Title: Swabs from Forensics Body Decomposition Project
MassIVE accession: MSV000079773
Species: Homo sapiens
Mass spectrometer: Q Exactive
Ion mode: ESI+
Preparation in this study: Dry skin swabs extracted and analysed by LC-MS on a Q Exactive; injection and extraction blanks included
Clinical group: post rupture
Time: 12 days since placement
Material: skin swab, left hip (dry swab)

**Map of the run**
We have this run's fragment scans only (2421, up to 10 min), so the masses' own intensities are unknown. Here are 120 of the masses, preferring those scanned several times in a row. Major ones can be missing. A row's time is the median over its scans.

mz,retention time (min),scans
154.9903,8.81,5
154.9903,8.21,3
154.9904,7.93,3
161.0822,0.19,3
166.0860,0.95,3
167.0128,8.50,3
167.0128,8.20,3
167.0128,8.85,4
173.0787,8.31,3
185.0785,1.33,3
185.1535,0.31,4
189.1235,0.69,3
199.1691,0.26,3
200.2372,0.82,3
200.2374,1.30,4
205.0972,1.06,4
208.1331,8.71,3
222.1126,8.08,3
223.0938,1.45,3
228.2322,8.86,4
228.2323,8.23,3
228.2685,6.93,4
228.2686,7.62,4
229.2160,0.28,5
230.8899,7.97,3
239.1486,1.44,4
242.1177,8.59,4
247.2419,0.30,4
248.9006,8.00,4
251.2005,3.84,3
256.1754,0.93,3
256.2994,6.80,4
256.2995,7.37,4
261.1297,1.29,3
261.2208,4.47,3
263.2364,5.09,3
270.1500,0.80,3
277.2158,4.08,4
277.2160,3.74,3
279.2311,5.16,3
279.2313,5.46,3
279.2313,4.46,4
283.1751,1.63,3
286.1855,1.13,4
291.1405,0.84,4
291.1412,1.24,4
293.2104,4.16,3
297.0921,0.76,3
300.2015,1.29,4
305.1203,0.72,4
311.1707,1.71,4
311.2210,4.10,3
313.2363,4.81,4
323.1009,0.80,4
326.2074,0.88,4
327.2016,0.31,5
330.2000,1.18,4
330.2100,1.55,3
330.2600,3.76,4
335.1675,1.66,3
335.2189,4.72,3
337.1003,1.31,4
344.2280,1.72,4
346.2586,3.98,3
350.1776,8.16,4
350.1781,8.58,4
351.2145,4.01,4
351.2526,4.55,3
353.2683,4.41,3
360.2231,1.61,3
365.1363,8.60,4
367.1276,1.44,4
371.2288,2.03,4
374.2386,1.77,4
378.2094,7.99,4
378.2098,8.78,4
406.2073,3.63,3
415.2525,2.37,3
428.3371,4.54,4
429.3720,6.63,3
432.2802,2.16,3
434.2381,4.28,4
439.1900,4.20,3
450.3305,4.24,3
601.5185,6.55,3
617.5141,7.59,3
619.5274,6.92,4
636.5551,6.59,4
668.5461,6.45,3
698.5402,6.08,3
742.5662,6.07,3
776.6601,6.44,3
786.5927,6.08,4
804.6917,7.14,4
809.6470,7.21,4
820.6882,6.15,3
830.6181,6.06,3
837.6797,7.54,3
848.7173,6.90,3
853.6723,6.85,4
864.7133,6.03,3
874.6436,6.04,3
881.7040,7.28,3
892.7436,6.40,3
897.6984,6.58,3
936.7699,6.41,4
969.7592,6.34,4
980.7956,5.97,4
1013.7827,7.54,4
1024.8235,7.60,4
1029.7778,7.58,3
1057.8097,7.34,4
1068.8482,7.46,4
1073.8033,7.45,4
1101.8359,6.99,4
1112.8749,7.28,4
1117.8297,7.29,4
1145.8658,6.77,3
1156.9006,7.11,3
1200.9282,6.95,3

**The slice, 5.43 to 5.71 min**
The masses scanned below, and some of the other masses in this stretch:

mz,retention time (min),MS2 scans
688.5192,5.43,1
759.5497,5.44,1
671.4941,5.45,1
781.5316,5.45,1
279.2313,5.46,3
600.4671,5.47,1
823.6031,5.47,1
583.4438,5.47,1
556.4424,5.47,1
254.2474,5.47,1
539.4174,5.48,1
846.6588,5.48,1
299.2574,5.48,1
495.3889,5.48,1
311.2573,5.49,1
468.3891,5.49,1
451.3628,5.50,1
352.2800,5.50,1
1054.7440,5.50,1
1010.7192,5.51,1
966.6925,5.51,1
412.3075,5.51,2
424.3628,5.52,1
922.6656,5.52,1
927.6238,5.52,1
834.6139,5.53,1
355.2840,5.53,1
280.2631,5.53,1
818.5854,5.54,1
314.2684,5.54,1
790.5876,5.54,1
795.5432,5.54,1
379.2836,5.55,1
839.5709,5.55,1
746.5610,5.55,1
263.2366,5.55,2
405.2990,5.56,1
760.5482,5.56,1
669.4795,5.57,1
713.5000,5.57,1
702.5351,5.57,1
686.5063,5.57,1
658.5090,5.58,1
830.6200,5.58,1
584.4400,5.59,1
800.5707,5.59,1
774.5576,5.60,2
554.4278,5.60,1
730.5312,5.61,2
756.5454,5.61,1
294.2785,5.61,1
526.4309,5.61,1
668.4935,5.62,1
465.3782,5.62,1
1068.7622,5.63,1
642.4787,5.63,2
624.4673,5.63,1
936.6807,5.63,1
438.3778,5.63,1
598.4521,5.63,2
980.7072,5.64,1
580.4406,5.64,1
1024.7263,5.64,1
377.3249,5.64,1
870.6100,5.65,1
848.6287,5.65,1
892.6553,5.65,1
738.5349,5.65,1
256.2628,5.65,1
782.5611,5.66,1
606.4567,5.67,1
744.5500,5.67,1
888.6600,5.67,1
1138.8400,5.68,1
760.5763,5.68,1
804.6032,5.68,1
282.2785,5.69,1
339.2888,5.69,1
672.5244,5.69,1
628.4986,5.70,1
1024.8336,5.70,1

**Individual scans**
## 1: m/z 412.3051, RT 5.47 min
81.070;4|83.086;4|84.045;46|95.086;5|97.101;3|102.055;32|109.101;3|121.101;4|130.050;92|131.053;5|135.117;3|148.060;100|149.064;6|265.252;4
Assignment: The ion is C23H42NO5+. Estimated probability 1.00. Likely class: Carboxylic acids and derivatives.
Annotated peaks: 81.070 = C6H9+; 84.045 = C4H6NO+; 95.086 = C7H11+; 102.055 = C4H8NO2+; 130.050 = C5H8NO3+; 148.060 = C5H10NO4+

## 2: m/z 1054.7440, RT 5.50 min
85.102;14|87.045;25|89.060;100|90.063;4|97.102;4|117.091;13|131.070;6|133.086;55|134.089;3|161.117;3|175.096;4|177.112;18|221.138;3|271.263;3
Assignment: Best ion formula, uncertain: C51H108NO20+. Estimated probability 0.69.
Annotated peaks: 85.102 = C6H13+; 87.045 = C4H7O2+; 89.060 = C4H9O2+; 117.091 = C6H13O2+; 131.070 = C6H11O3+; 177.112 = C8H17O4+
Structure candidates for C51H104O20 [M+NH4]+, most likely first: CCCCCCCCCCCCCOCCOCCOCCOCCOCCOCCOCCOCCOCCOCCOCCOCCOCCOCCOCCOCCOCCOCCOCCO 0.24; CC(C)CCCCCCCCCCOCCOCCOCCOCCOCCOCCOCCOCCOCCOCCOCCOCCOCCOCCOCCOCCOCCOCCOCCO 0.05; none of these 0.71

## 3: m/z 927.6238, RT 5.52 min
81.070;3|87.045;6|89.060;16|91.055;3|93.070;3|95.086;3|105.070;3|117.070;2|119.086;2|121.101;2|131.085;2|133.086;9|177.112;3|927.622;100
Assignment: Likely formula C45H92O17 ([M+Na]+, ion C45H92NaO17+). This ion alone may not settle the call. Estimated probability 0.80.
Annotated peaks: 81.070 = C6H9+; 87.045 = C4H7O2+; 89.060 = C4H9O2+; 91.055 = C7H7+; 93.070 = C7H9+; 95.086 = C7H11+; 105.070 = C8H9+; 117.070 = C9H9+; 119.086 = C9H11+; 131.085 = C10H11+; 177.112 = C8H17O4+; 927.622 = precursor

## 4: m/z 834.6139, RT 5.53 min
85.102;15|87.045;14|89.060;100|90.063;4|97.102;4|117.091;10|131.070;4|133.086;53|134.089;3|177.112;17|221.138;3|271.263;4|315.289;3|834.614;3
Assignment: [M+NH4]+ of C41H84O15; a weak lead is CCCCCCCCCCCCCOCCOCCOCCOCCOCCOCCOCCOCCOCCOCCOCCOCCOCCOCCO or something close to it. Estimated probability 0.51.
Annotated peaks: 85.102 = C6H13+; 87.045 = C4H7O2+; 89.060 = C4H9O2+; 117.091 = C6H13O2+; 131.070 = C6H11O3+; 177.112 = C8H17O4+; 271.263 = C17H35O2+; 834.614 = precursor
Structure candidates for C41H84O15 [M+NH4]+, most likely first: CCCCCCCCCCCCCOCCOCCOCCOCCOCCOCCOCCOCCOCCOCCOCCOCCOCCOCCO 0.37; CC(C)CCCCCCCCCCOCCOCCOCCOCCOCCOCCOCCOCCOCCOCCOCCOCCOCCOCCO 0.05; none of these 0.58

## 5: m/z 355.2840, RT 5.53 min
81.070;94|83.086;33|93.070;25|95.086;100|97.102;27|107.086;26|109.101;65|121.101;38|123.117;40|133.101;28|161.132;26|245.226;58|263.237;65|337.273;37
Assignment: Likely formula C21H38O4 ([M+H]+, ion C21H39O4+). Estimated probability 0.95.
Annotated peaks: 81.070 = C6H9+; 83.086 = C6H11+; 93.070 = C7H9+; 95.086 = C7H11+; 97.102 = C7H13+; 107.086 = C8H11+; 109.101 = C8H13+; 123.117 = C9H15+; 161.132 = C12H17+; 245.226 = C18H29+; 263.237 = C18H31O+ loss of C3H8O3; 337.273 = C21H37O3+ loss of H2O

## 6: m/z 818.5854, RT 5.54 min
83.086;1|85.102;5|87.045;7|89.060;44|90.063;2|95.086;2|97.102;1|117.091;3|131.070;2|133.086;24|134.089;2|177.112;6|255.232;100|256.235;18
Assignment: Likely CCCCCCCCCCCCCC(=O)OCCOCCOCCOCCOCCOCCOCCOCCOCCOCCOCCOCCOCCO or a close isomer (C40H80O15, [M+NH4]+). Estimated probability 0.76.
Annotated peaks: 85.102 = C6H13+; 87.045 = C4H7O2+; 89.060 = C4H9O2+; 177.112 = C8H17O4+; 255.232 = C16H31O2+

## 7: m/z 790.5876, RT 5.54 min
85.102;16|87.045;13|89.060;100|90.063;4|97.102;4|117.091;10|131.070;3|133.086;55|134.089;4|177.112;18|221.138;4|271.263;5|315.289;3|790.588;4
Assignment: Likely formula C39H80O14 ([M+NH4]+, ion C39H84NO14+). Estimated probability 0.84.
Annotated peaks: 85.102 = C6H13+; 87.045 = C4H7O2+; 89.060 = C4H9O2+; 117.091 = C6H13O2+; 177.112 = C8H17O4+; 271.263 = C17H35O2+; 790.588 = precursor
Structure candidates for C39H80O14 [M+NH4]+, most likely first: CCCCCCCCCCCCCOCCOCCOCCOCCOCCOCCOCCOCCOCCOCCOCCOCCOCCO 0.45; CC(C)CCCCCCCCCCOCCOCCOCCOCCOCCOCCOCCOCCOCCOCCOCCOCCOCCO 0.05; none of these 0.50

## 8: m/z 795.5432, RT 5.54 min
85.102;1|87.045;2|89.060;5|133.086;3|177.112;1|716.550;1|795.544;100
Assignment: Appears at about the same time as scan 7, and the two masses fit one molecule, C39H80O14, as [M+NH4]+ there and [M+Na]+ here. That would make the ion C39H80NaO14+.
Annotated peaks: 85.102 = C6H13+; 87.045 = C4H7O2+; 89.060 = C4H9O2+; 177.112 = C8H17O4+; 795.544 = precursor

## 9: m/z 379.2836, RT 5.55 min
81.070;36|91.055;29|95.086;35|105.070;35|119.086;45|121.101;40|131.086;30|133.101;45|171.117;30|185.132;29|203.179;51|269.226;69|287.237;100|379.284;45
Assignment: Likely formula C23H38O4 ([M+H]+, ion C23H39O4+). Estimated probability 0.98.
Annotated peaks: 81.070 = C6H9+; 91.055 = C7H7+; 95.086 = C7H11+; 105.070 = C8H9+; 119.086 = C9H11+; 131.086 = C10H11+; 171.117 = C13H15+; 185.132 = C14H17+; 203.179 = C15H23+; 269.226 = C20H29+; 287.237 = C20H31O+ loss of C3H8O3; 379.284 = precursor

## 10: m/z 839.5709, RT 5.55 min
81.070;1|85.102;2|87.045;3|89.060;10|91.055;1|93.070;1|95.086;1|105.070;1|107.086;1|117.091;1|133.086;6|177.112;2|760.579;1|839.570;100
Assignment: Elutes with scan 4, and together they fit one molecule, C41H84O15, as [M+NH4]+ there and [M+Na]+ here. The ion is then C41H84NaO15+.
Annotated peaks: 81.070 = C6H9+; 85.102 = C6H13+; 87.045 = C4H7O2+; 89.060 = C4H9O2+; 91.055 = C7H7+; 93.070 = C7H9+; 95.086 = C7H11+; 105.070 = C8H9+; 107.086 = C8H11+; 117.091 = C6H13O2+; 177.112 = C8H17O4+; 839.570 = precursor

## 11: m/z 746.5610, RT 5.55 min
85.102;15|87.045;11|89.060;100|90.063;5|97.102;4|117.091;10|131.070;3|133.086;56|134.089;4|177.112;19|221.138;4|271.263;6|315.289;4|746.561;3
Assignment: [M+NH4]+ of C37H76O13; a weak lead is CCCCCCCCCCCCCOCCOCCOCCOCCOCCOCCOCCOCCOCCOCCOCCOCCO or something close to it. Estimated probability 0.51.
Annotated peaks: 85.102 = C6H13+; 87.045 = C4H7O2+; 89.060 = C4H9O2+; 117.091 = C6H13O2+; 177.112 = C8H17O4+; 271.263 = C17H35O2+; 746.561 = precursor
Structure candidates for C37H76O13 [M+NH4]+, most likely first: CCCCCCCCCCCCCOCCOCCOCCOCCOCCOCCOCCOCCOCCOCCOCCOCCO 0.37; CC(C)CCCCCCCCCCOCCOCCOCCOCCOCCOCCOCCOCCOCCOCCOCCOCCO 0.04; none of these 0.59

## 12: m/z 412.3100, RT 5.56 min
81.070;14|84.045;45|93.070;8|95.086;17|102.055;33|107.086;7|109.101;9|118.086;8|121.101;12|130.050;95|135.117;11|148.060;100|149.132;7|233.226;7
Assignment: By mass alone: 149.132 C11H17+, 135.117 C10H15+, 130.050 C5H8NO3+, 118.086 C5H12NO2+, 109.101 C8H13+, 107.086 C8H11+, 102.055 C4H8NO2+, 95.086 C7H11+, 93.070 C7H9+, 84.045 C4H6NO+, 81.070 C6H9+. Often a marker: 84.045 (glutamate or glutamine fragment); isomers are possible.

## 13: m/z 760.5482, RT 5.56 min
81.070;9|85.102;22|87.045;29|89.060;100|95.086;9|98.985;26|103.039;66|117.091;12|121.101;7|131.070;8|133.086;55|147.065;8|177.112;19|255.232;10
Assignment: Best ion formula, uncertain: C41H79NO9P+. Estimated probability 0.51.
Annotated peaks: 81.070 = C6H9+; 85.102 = C6H13+; 87.045 = C4H7O2+; 95.086 = C7H11+; 98.985 = H4O4P+; 103.039 = C4H7O3+; 117.091 = C6H13O2+; 131.070 = C6H11O3+; 147.065 = C6H11O4+; 255.232 = C16H31O2+

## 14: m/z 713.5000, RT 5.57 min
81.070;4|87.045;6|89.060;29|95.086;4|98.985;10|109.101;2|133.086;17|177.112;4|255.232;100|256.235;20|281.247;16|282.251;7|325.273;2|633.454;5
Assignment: [M+H]+ of C36H72O13; a weak lead is CCCCCCCCCCCCCC(=O)OCCOCCOCCOCCOCCOCCOCCOCCOCCOCCOCCO or something close to it. Estimated probability 0.70.
Annotated peaks: 81.070 = C6H9+; 87.045 = C4H7O2+; 89.060 = C4H9O2+; 95.086 = C7H11+; 177.112 = C8H17O4+; 255.232 = C16H31O2+; 281.247 = C18H33O2+

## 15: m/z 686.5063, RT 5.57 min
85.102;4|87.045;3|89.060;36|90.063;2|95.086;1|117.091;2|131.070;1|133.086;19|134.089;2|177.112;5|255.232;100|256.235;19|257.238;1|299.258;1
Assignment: [M+NH4]+ of C34H68O12; a weak lead is CCCCCCCCCCCCCC(=O)OCCOCCOCCOCCOCCOCCOCCOCCOCCOCCO or something close to it. Estimated probability 0.63.
Annotated peaks: 89.060 = C4H9O2+; 177.112 = C8H17O4+; 255.232 = C16H31O2+

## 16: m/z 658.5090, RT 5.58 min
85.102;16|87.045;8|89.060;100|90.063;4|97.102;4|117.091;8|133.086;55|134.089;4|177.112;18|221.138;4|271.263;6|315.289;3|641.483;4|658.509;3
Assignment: [M+NH4]+ of C33H68O11; a weak lead is C13-Alcohol-10-ethoxylate, CCCCCCCCCCCCCOCCOCCOCCOCCOCCOCCOCCOCCOCCOCCO or something close to it. Estimated probability 0.52.
Annotated peaks: 85.102 = C6H13+; 87.045 = C4H7O2+; 89.060 = C4H9O2+; 117.091 = C6H13O2+; 177.112 = C8H17O4+; 271.263 = C17H35O2+; 658.509 = precursor
Structure candidates for C33H68O11 [M+NH4]+, most likely first: C13-Alcohol-10-ethoxylate, CCCCCCCCCCCCCOCCOCCOCCOCCOCCOCCOCCOCCOCCOCCO 0.41; CC(C)CCCCCCCCCCOCCOCCOCCOCCOCCOCCOCCOCCOCCOCCO 0.05; none of these 0.54

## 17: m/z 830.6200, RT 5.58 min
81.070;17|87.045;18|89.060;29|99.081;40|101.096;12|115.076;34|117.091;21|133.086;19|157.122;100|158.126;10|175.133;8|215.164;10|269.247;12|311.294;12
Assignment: Best ion formula, uncertain: C42H88NO14+. Estimated probability 0.63.
Annotated peaks: 81.070 = C6H9+; 87.045 = C4H7O2+; 89.060 = C4H9O2+; 99.081 = C6H11O+; 101.096 = C6H13O+; 115.076 = C6H11O2+; 117.091 = C6H13O2+; 157.122 = C9H17O2+; 175.133 = C9H19O3+; 215.164 = C12H23O3+; 269.247 = C17H33O2+; 311.294 = C20H39O2+
Structure candidates for C42H84O14 [M+NH4]+, most likely first: C=CCOCC(C)OCC(C)OCC(C)OCC(C)OCC(C)OCC(C)OCC(C)OCC(C)OCC(C)OCC(C)OCC(C)OCC(C)OCC(C)O (in silico) 0.15; none of these 0.85

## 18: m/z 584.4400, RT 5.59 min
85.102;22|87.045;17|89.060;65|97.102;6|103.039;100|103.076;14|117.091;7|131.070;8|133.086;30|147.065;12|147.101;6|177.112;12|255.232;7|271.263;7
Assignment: By mass alone: 117.091 C6H13O2+, 103.076 C5H11O2+, 103.039 C4H7O3+, 97.102 C7H13+, 89.060 C4H9O2+, 87.045 C4H7O2+, 85.102 C6H13+. Often a marker: 89.060 (polyethylene glycol unit); isomers are possible.

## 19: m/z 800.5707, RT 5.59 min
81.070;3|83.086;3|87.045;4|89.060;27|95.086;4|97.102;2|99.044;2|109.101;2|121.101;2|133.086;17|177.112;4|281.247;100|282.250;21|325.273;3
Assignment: Likely formula C40H78O14 ([M+NH4]+, ion C40H82NO14+). Estimated probability 0.88. Likely class: Fatty Acyls.
Annotated peaks: 87.045 = C4H7O2+; 89.060 = C4H9O2+; 177.112 = C8H17O4+; 281.247 = C18H33O2+
Structure candidates for C40H78O14 [M+NH4]+, most likely first: CCCCCCC=CCCCCCCCC(=O)OCCOCCOCCOCCOCCOCCOCCOCCOCCOCCOCCOCCO (in silico) 0.13; CCCCCCC(O)CC=CCCCCCCCC(=O)OCCOCCOCCOCCOCCOCCOCCOCCOCCOCCOCCO (in silico) 0.04; none of these 0.83

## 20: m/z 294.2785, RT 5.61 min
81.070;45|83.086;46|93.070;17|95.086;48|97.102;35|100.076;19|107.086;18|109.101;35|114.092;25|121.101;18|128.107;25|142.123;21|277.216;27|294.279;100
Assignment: A weak lead: FA 18:2 amide of methylamine, C19H35NO, [M+H]+. Estimated probability 0.70.
Annotated peaks: 81.070 = C6H9+; 83.086 = C6H11+; 93.070 = C7H9+; 95.086 = C7H11+; 97.102 = C7H13+; 100.076 = C5H10NO+; 107.086 = C8H11+; 109.101 = C8H13+; 114.092 = C6H12NO+; 128.107 = C7H14NO+; 142.123 = C8H16NO+; 294.279 = precursor

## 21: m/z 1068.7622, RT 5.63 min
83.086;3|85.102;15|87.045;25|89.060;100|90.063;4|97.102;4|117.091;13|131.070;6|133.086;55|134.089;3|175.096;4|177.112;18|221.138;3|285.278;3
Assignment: [M+NH4]+ of C52H106O20; a weak lead is CCCCCCCCCCCCCCOCCOCCOCCOCCOCCOCCOCCOCCOCCOCCOCCOCCOCCOCCOCCOCCOCCOCCOCCO or something close to it. Estimated probability 0.51.
Annotated peaks: 85.102 = C6H13+; 87.045 = C4H7O2+; 89.060 = C4H9O2+; 97.102 = C7H13+; 117.091 = C6H13O2+; 131.070 = C6H11O3+; 177.112 = C8H17O4+
Structure candidates for C52H106O20 [M+NH4]+, most likely first: CCCCCCCCCCCCCCOCCOCCOCCOCCOCCOCCOCCOCCOCCOCCOCCOCCOCCOCCOCCOCCOCCOCCOCCO 0.34; none of these 0.66

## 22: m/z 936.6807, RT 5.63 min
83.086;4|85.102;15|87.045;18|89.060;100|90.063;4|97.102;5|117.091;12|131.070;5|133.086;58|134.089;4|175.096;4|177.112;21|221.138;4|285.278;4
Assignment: [M+NH4]+ of C46H94O17; a weak lead is CCCCCCCCCCCCCCOCCOCCOCCOCCOCCOCCOCCOCCOCCOCCOCCOCCOCCOCCOCCOCCO or something close to it. Estimated probability 0.52.
Annotated peaks: 85.102 = C6H13+; 87.045 = C4H7O2+; 89.060 = C4H9O2+; 97.102 = C7H13+; 117.091 = C6H13O2+; 131.070 = C6H11O3+; 177.112 = C8H17O4+; 285.278 = C18H37O2+
Structure candidates for C46H94O17 [M+NH4]+, most likely first: CCCCCCCCCCCCCCOCCOCCOCCOCCOCCOCCOCCOCCOCCOCCOCCOCCOCCOCCOCCOCCO 0.41; none of these 0.59

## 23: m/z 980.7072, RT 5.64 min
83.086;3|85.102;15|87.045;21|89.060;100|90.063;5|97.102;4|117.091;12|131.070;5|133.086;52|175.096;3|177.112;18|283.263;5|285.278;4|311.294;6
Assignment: [M+NH4]+ of C48H98O18; a weak lead is CCCCCCCCCCCCCCOCCOCCOCCOCCOCCOCCOCCOCCOCCOCCOCCOCCOCCOCCOCCOCCOCCO or something close to it. Estimated probability 0.51.
Annotated peaks: 85.102 = C6H13+; 87.045 = C4H7O2+; 89.060 = C4H9O2+; 97.102 = C7H13+; 117.091 = C6H13O2+; 131.070 = C6H11O3+; 177.112 = C8H17O4+; 283.263 = C18H35O2+; 285.278 = C18H37O2+; 311.294 = C20H39O2+
Structure candidates for C48H98O18 [M+NH4]+, most likely first: CCCCCCCCCCCCCCOCCOCCOCCOCCOCCOCCOCCOCCOCCOCCOCCOCCOCCOCCOCCOCCOCCO 0.30; none of these 0.70

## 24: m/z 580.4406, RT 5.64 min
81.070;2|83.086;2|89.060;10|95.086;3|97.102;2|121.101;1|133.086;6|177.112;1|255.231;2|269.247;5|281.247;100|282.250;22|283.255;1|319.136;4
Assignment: Likely formula C30H58O9 ([M+NH4]+, ion C30H62NO9+). Estimated probability 0.89.
Annotated peaks: 89.060 = C4H9O2+; 269.247 = C17H33O2+; 281.247 = C18H33O2+
Structure candidates for C30H58O9 [M+NH4]+, most likely first: CCCCCCC=CCCCCCCCC(=O)OCCOCCOCCOCCOCCOCCOCCO (in silico) 0.20; none of these 0.80

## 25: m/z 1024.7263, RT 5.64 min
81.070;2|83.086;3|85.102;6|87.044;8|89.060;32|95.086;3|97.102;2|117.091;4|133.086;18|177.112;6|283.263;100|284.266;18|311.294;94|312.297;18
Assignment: Likely formula C50H100O19 ([M+NH4]+, ion C50H104NO19+). What was isolated is the M+2 isotope of that ion. Estimated probability 0.78.

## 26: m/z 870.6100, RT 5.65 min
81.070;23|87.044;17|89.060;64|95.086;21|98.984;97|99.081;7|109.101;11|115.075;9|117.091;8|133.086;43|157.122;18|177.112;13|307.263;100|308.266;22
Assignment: Best ion formula, uncertain: C42H89NNaO15+. This ion alone may not settle the call. Estimated probability 0.78.
Annotated peaks: 81.070 = C6H9+; 87.044 = C4H7O2+; 89.060 = C4H9O2+; 95.086 = C7H11+; 99.081 = C6H11O+; 109.101 = C8H13+; 115.075 = C6H11O2+; 117.091 = C6H13O2+; 157.122 = C9H17O2+; 177.112 = C8H17O4+

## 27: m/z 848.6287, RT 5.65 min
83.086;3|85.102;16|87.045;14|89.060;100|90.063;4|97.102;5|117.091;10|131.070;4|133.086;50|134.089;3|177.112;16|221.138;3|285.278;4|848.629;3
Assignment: Likely formula C42H86O15 ([M+NH4]+, ion C42H90NO15+). Estimated probability 0.79.
Annotated peaks: 85.102 = C6H13+; 87.045 = C4H7O2+; 89.060 = C4H9O2+; 97.102 = C7H13+; 117.091 = C6H13O2+; 177.112 = C8H17O4+; 285.278 = C18H37O2+; 848.629 = precursor
Structure candidates for C42H86O15 [M+NH4]+, most likely first: CCCCCCCCCCCCCCOCCOCCOCCOCCOCCOCCOCCOCCOCCOCCOCCOCCOCCOCCO 0.47; none of these 0.53

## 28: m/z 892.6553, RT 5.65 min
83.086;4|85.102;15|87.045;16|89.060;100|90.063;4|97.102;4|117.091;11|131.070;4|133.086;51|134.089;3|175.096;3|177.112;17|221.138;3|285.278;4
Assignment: [M+NH4]+ of C44H90O16; a weak lead is CCCCCCCCCCCCCCOCCOCCOCCOCCOCCOCCOCCOCCOCCOCCOCCOCCOCCOCCOCCO or something close to it. Estimated probability 0.52.
Annotated peaks: 85.102 = C6H13+; 87.045 = C4H7O2+; 89.060 = C4H9O2+; 97.102 = C7H13+; 117.091 = C6H13O2+; 131.070 = C6H11O3+; 177.112 = C8H17O4+; 285.278 = C18H37O2+
Structure candidates for C44H90O16 [M+NH4]+, most likely first: CCCCCCCCCCCCCCOCCOCCOCCOCCOCCOCCOCCOCCOCCOCCOCCOCCOCCOCCOCCO 0.33; none of these 0.67

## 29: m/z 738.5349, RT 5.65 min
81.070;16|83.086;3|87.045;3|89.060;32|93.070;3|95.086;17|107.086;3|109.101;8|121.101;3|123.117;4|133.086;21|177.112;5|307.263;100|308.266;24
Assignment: [M+NH4]+ of C38H72O12; a weak lead is CCCCCC=CCC=CCCCCCCCC(=O)OCCOCCOCCOCCOCCOCCOCCOCCOCCOCCO or something close to it. Estimated probability 0.66.
Annotated peaks: 81.070 = C6H9+; 89.060 = C4H9O2+; 95.086 = C7H11+; 109.101 = C8H13+; 177.112 = C8H17O4+; 307.263 = C20H35O2+

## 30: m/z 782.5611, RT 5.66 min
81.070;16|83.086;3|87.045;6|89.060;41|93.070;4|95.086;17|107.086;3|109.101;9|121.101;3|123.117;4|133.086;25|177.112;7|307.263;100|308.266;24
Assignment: Best ion formula, uncertain: C38H81NNaO13+. This ion alone may not settle the call. Estimated probability 0.90.
Annotated peaks: 81.070 = C6H9+; 87.045 = C4H7O2+; 89.060 = C4H9O2+; 95.086 = C7H11+; 109.101 = C8H13+; 177.112 = C8H17O4+

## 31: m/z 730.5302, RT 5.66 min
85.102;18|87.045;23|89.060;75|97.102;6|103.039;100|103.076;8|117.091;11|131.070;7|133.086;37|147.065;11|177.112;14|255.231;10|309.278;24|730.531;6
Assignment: [M+NH4]+ of C36H72O13; a weak lead is CCCCCCCCCCCCCCOCCOCCOCCOCCOCCOCCOCCOCCOCCOCCOCC(=O)O or something close to it. Estimated probability 0.51.
Annotated peaks: 85.102 = C6H13+; 87.045 = C4H7O2+; 89.060 = C4H9O2+; 97.102 = C7H13+; 103.039 = C4H7O3+; 103.076 = C5H11O2+; 117.091 = C6H13O2+; 131.070 = C6H11O3+; 147.065 = C6H11O4+; 177.112 = C8H17O4+; 255.231 = C16H31O2+; 309.278 = C20H37O2+; 730.531 = precursor
Structure candidates for C36H72O13 [M+NH4]+, most likely first: CCCCCCCCCCCCCCOCCOCCOCCOCCOCCOCCOCCOCCOCCOCCOCC(=O)O 0.38; none of these 0.62

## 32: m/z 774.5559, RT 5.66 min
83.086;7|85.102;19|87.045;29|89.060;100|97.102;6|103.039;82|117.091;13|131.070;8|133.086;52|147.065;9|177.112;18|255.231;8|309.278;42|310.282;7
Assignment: Likely formula C38H76O14 ([M+NH4]+, ion C38H80NO14+). Estimated probability 0.79.
Annotated peaks: 83.086 = C6H11+; 85.102 = C6H13+; 87.045 = C4H7O2+; 89.060 = C4H9O2+; 97.102 = C7H13+; 103.039 = C4H7O3+; 117.091 = C6H13O2+; 131.070 = C6H11O3+; 147.065 = C6H11O4+; 177.112 = C8H17O4+; 255.231 = C16H31O2+; 309.278 = C20H37O2+
Structure candidates for C38H76O14 [M+NH4]+, most likely first: CCCCCCCCCCCCCCOCCOCCOCCOCCOCCOCCOCCOCCOCCOCCOCCOCC(=O)O 0.16; CCCCCCCCCCCCOCCOCCOCCOCCOCCOCCOCCOCCOCCOCCOCCOCCC(=O)OC 0.05; CCCCCCCCCCCCCCOC(=O)COCCOCCOCCOCCOCCOCCOCCOCCOCCOCCOCCO (in silico) 0.03; none of these 0.76

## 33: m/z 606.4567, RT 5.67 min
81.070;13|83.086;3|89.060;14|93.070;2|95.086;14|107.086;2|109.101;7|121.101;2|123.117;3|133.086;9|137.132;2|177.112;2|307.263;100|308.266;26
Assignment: Likely formula C32H60O9 ([M+NH4]+, ion C32H64NO9+). Estimated probability 0.89.
Annotated peaks: 81.070 = C6H9+; 95.086 = C7H11+; 109.101 = C8H13+; 307.263 = C20H35O2+
Structure candidates for C32H60O9 [M+NH4]+, most likely first: CCCCCC=CCC=CCCCCCCCC(=O)OCCOCCOCCOCCOCCOCCOCCO (in silico) 0.18; none of these 0.82

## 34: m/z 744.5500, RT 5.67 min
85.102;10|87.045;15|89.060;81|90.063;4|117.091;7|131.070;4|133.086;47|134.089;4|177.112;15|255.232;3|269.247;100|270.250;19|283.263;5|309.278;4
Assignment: Likely formula C37H74O13 ([M+NH4]+, ion C37H78NO13+). Estimated probability 0.88.
Annotated peaks: 85.102 = C6H13+; 87.045 = C4H7O2+; 89.060 = C4H9O2+; 117.091 = C6H13O2+; 177.112 = C8H17O4+; 269.247 = C17H33O2+; 283.263 = C18H35O2+; 309.278 = C20H37O2+
Structure candidates for C37H74O13 [M+NH4]+, most likely first: CCCCCCCCCCCCCCC(=O)OCCOCCOCCOCCOCCOCCOCCOCCOCCOCCOCCO (in silico) 0.19; none of these 0.81

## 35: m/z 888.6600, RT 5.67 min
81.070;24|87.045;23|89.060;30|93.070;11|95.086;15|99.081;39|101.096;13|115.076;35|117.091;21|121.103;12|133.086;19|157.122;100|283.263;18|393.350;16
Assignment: Best ion formula, uncertain: C45H94NO15+. This ion alone may not settle the call. Estimated probability 0.84.
Annotated peaks: 81.070 = C6H9+; 87.045 = C4H7O2+; 89.060 = C4H9O2+; 93.070 = C7H9+; 95.086 = C7H11+; 99.081 = C6H11O+; 101.096 = C6H13O+; 115.076 = C6H11O2+; 117.091 = C6H13O2+; 157.122 = C9H17O2+; 283.263 = C18H35O2+

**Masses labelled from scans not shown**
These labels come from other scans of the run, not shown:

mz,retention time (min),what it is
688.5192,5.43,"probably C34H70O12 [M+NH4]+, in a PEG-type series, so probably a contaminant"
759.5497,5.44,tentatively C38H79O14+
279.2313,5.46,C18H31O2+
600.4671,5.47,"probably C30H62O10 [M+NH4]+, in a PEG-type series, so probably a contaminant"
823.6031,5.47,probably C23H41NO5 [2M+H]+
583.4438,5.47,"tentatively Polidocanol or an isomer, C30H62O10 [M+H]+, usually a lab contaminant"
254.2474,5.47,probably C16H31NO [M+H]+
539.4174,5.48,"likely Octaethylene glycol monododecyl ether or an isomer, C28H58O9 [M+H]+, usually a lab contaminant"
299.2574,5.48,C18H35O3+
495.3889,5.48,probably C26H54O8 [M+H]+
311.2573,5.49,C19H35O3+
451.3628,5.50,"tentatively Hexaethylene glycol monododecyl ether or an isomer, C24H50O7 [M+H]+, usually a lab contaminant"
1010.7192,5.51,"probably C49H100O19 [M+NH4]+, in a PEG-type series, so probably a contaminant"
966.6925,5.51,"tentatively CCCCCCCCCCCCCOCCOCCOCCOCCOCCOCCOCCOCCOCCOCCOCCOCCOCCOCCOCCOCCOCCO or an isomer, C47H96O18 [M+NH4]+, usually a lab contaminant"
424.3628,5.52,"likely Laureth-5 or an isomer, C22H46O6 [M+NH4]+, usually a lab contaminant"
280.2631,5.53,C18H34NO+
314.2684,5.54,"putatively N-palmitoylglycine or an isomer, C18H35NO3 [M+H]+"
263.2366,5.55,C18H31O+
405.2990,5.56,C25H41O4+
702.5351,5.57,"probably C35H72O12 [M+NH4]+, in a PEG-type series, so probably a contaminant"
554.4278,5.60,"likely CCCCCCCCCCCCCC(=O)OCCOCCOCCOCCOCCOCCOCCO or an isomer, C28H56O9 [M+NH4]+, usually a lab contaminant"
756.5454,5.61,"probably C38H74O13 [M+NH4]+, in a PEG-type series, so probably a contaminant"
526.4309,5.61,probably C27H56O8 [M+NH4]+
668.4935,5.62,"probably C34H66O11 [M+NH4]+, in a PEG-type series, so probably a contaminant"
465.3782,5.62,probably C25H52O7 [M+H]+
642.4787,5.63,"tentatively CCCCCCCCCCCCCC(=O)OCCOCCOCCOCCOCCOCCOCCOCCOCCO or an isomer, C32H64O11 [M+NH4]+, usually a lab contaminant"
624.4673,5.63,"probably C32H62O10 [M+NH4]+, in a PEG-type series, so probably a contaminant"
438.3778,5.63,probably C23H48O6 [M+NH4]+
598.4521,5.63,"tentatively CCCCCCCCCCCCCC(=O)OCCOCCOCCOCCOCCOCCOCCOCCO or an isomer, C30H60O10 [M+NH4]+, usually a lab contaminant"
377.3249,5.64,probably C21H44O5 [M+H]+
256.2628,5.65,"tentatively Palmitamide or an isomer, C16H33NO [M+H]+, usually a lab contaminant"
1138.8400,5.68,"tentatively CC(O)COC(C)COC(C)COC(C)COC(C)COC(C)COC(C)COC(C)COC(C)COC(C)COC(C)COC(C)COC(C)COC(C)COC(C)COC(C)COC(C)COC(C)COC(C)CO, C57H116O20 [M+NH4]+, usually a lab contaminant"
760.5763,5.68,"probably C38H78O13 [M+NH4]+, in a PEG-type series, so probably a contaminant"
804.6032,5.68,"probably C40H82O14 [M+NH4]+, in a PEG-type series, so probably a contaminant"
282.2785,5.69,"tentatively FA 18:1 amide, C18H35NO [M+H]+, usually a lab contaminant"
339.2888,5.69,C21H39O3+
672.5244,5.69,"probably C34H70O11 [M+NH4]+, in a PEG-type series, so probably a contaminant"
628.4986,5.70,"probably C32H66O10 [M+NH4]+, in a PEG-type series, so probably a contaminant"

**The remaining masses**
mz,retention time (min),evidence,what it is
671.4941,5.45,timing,"probably [M+H]+ of the molecule that gives 688.5192 (C34H70O12), in a PEG-type series, so probably a contaminant"
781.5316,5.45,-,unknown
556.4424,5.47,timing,"probably [M+NH4]+ of the molecule that gives 539.4174 (likely Octaethylene glycol monododecyl ether or an isomer), usually a lab contaminant"
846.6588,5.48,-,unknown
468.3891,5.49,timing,"probably [M+NH4]+ of the molecule that gives 451.3628 (tentatively Hexaethylene glycol monododecyl ether or an isomer), usually a lab contaminant"
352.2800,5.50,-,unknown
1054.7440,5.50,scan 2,"tentatively C51H108NO20+, in a PEG-type series, so probably a contaminant"
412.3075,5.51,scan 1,C23H42NO5+
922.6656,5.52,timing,probably [M+NH4]+ of the molecule that gives 927.6238 (C45H92O17)
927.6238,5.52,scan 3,probably C45H92O17 [M+Na]+
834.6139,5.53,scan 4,"tentatively CCCCCCCCCCCCCOCCOCCOCCOCCOCCOCCOCCOCCOCCOCCOCCOCCOCCOCCO or an isomer, C41H84O15 [M+NH4]+, usually a lab contaminant"
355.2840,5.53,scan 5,probably C21H38O4 [M+H]+
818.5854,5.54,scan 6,"likely CCCCCCCCCCCCCC(=O)OCCOCCOCCOCCOCCOCCOCCOCCOCCOCCOCCOCCOCCO or an isomer, C40H80O15 [M+NH4]+, usually a lab contaminant"
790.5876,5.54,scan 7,"probably C39H80O14 [M+NH4]+, in a PEG-type series, so probably a contaminant"
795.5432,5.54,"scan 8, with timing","probably [M+Na]+ of the molecule that gives 790.5876 (C39H80O14), in a PEG-type series, so probably a contaminant"
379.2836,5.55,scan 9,probably C23H38O4 [M+H]+
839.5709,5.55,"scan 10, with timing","probably [M+Na]+ of the molecule that gives 834.6139 (C41H84O15), usually a lab contaminant"
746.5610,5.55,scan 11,"tentatively CCCCCCCCCCCCCOCCOCCOCCOCCOCCOCCOCCOCCOCCOCCOCCOCCO or an isomer, C37H76O13 [M+NH4]+, usually a lab contaminant"
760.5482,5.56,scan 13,tentatively C41H79NO9P+
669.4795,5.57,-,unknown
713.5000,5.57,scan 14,"tentatively CCCCCCCCCCCCCC(=O)OCCOCCOCCOCCOCCOCCOCCOCCOCCOCCOCCO or an isomer, C36H72O13 [M+H]+, usually a lab contaminant"
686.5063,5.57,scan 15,"tentatively CCCCCCCCCCCCCC(=O)OCCOCCOCCOCCOCCOCCOCCOCCOCCOCCO or an isomer, C34H68O12 [M+NH4]+, usually a lab contaminant"
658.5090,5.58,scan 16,"tentatively C13-Alcohol-10-ethoxylate or an isomer, C33H68O11 [M+NH4]+, usually a lab contaminant"
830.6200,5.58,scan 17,tentatively C42H88NO14+
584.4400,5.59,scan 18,unknown
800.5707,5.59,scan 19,"probably C40H78O14 [M+NH4]+, in a PEG-type series, so probably a contaminant"
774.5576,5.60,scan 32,probably C38H76O14 [M+NH4]+
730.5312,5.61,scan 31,"tentatively CCCCCCCCCCCCCCOCCOCCOCCOCCOCCOCCOCCOCCOCCOCCOCC(=O)O or an isomer, C36H72O13 [M+NH4]+, usually a lab contaminant"
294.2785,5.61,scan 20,"tentatively FA 18:2 amide of methylamine, C19H35NO [M+H]+"
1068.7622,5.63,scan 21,"tentatively CCCCCCCCCCCCCCOCCOCCOCCOCCOCCOCCOCCOCCOCCOCCOCCOCCOCCOCCOCCOCCOCCOCCOCCO or an isomer, C52H106O20 [M+NH4]+, usually a lab contaminant"
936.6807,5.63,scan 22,"tentatively CCCCCCCCCCCCCCOCCOCCOCCOCCOCCOCCOCCOCCOCCOCCOCCOCCOCCOCCOCCOCCO or an isomer, C46H94O17 [M+NH4]+, usually a lab contaminant"
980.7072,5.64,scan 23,"tentatively CCCCCCCCCCCCCCOCCOCCOCCOCCOCCOCCOCCOCCOCCOCCOCCOCCOCCOCCOCCOCCOCCO or an isomer, C48H98O18 [M+NH4]+, usually a lab contaminant"
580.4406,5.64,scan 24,"probably C30H58O9 [M+NH4]+, in a PEG-type series, so probably a contaminant"
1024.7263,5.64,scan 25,perhaps an isotope peak of C50H104NO19+
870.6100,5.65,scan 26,tentatively C42H89NNaO15+
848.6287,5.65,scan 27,"probably C42H86O15 [M+NH4]+, in a PEG-type series, so probably a contaminant"
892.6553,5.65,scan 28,"tentatively CCCCCCCCCCCCCCOCCOCCOCCOCCOCCOCCOCCOCCOCCOCCOCCOCCOCCOCCOCCO or an isomer, C44H90O16 [M+NH4]+, usually a lab contaminant"
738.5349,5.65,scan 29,"tentatively CCCCCC=CCC=CCCCCCCCC(=O)OCCOCCOCCOCCOCCOCCOCCOCCOCCOCCO or an isomer, C38H72O12 [M+NH4]+, usually a lab contaminant"
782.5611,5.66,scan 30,tentatively C38H81NNaO13+
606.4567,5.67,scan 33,probably C32H60O9 [M+NH4]+
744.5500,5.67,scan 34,probably C37H74O13 [M+NH4]+
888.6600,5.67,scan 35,tentatively C45H94NO15+
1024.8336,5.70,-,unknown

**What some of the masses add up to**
- At 5.43 min, 2 masses probably come from one molecule, C34H70O12, in a PEG-type series, so probably a contaminant: 688.5192 [M+NH4]+ and 671.4941 [M+H]+.
- At 5.48 min, 2 masses probably come from one molecule, likely Octaethylene glycol monododecyl ether or an isomer (C28H58O9), usually a lab contaminant: 539.4174 [M+H]+ and 556.4424 [M+NH4]+.
- At 5.50 min, 2 masses probably come from one molecule, tentatively Hexaethylene glycol monododecyl ether or an isomer (C24H50O7), usually a lab contaminant: 451.3628 [M+H]+ and 468.3891 [M+NH4]+.
- At 5.52 min, 2 masses probably come from one molecule, C45H92O17: 927.6238 [M+Na]+ and 922.6656 [M+NH4]+.
- At 5.53 min, 2 masses probably come from one molecule, tentatively CCCCCCCCCCCCCOCCOCCOCCOCCOCCOCCOCCOCCOCCOCCOCCOCCOCCOCCO or an isomer (C41H84O15), usually a lab contaminant: 834.6139 [M+NH4]+ and 839.5709 [M+Na]+.
- At 5.54 min, 2 masses probably come from one molecule, C39H80O14, in a PEG-type series, so probably a contaminant: 790.5876 [M+NH4]+ and 795.5432 [M+Na]+.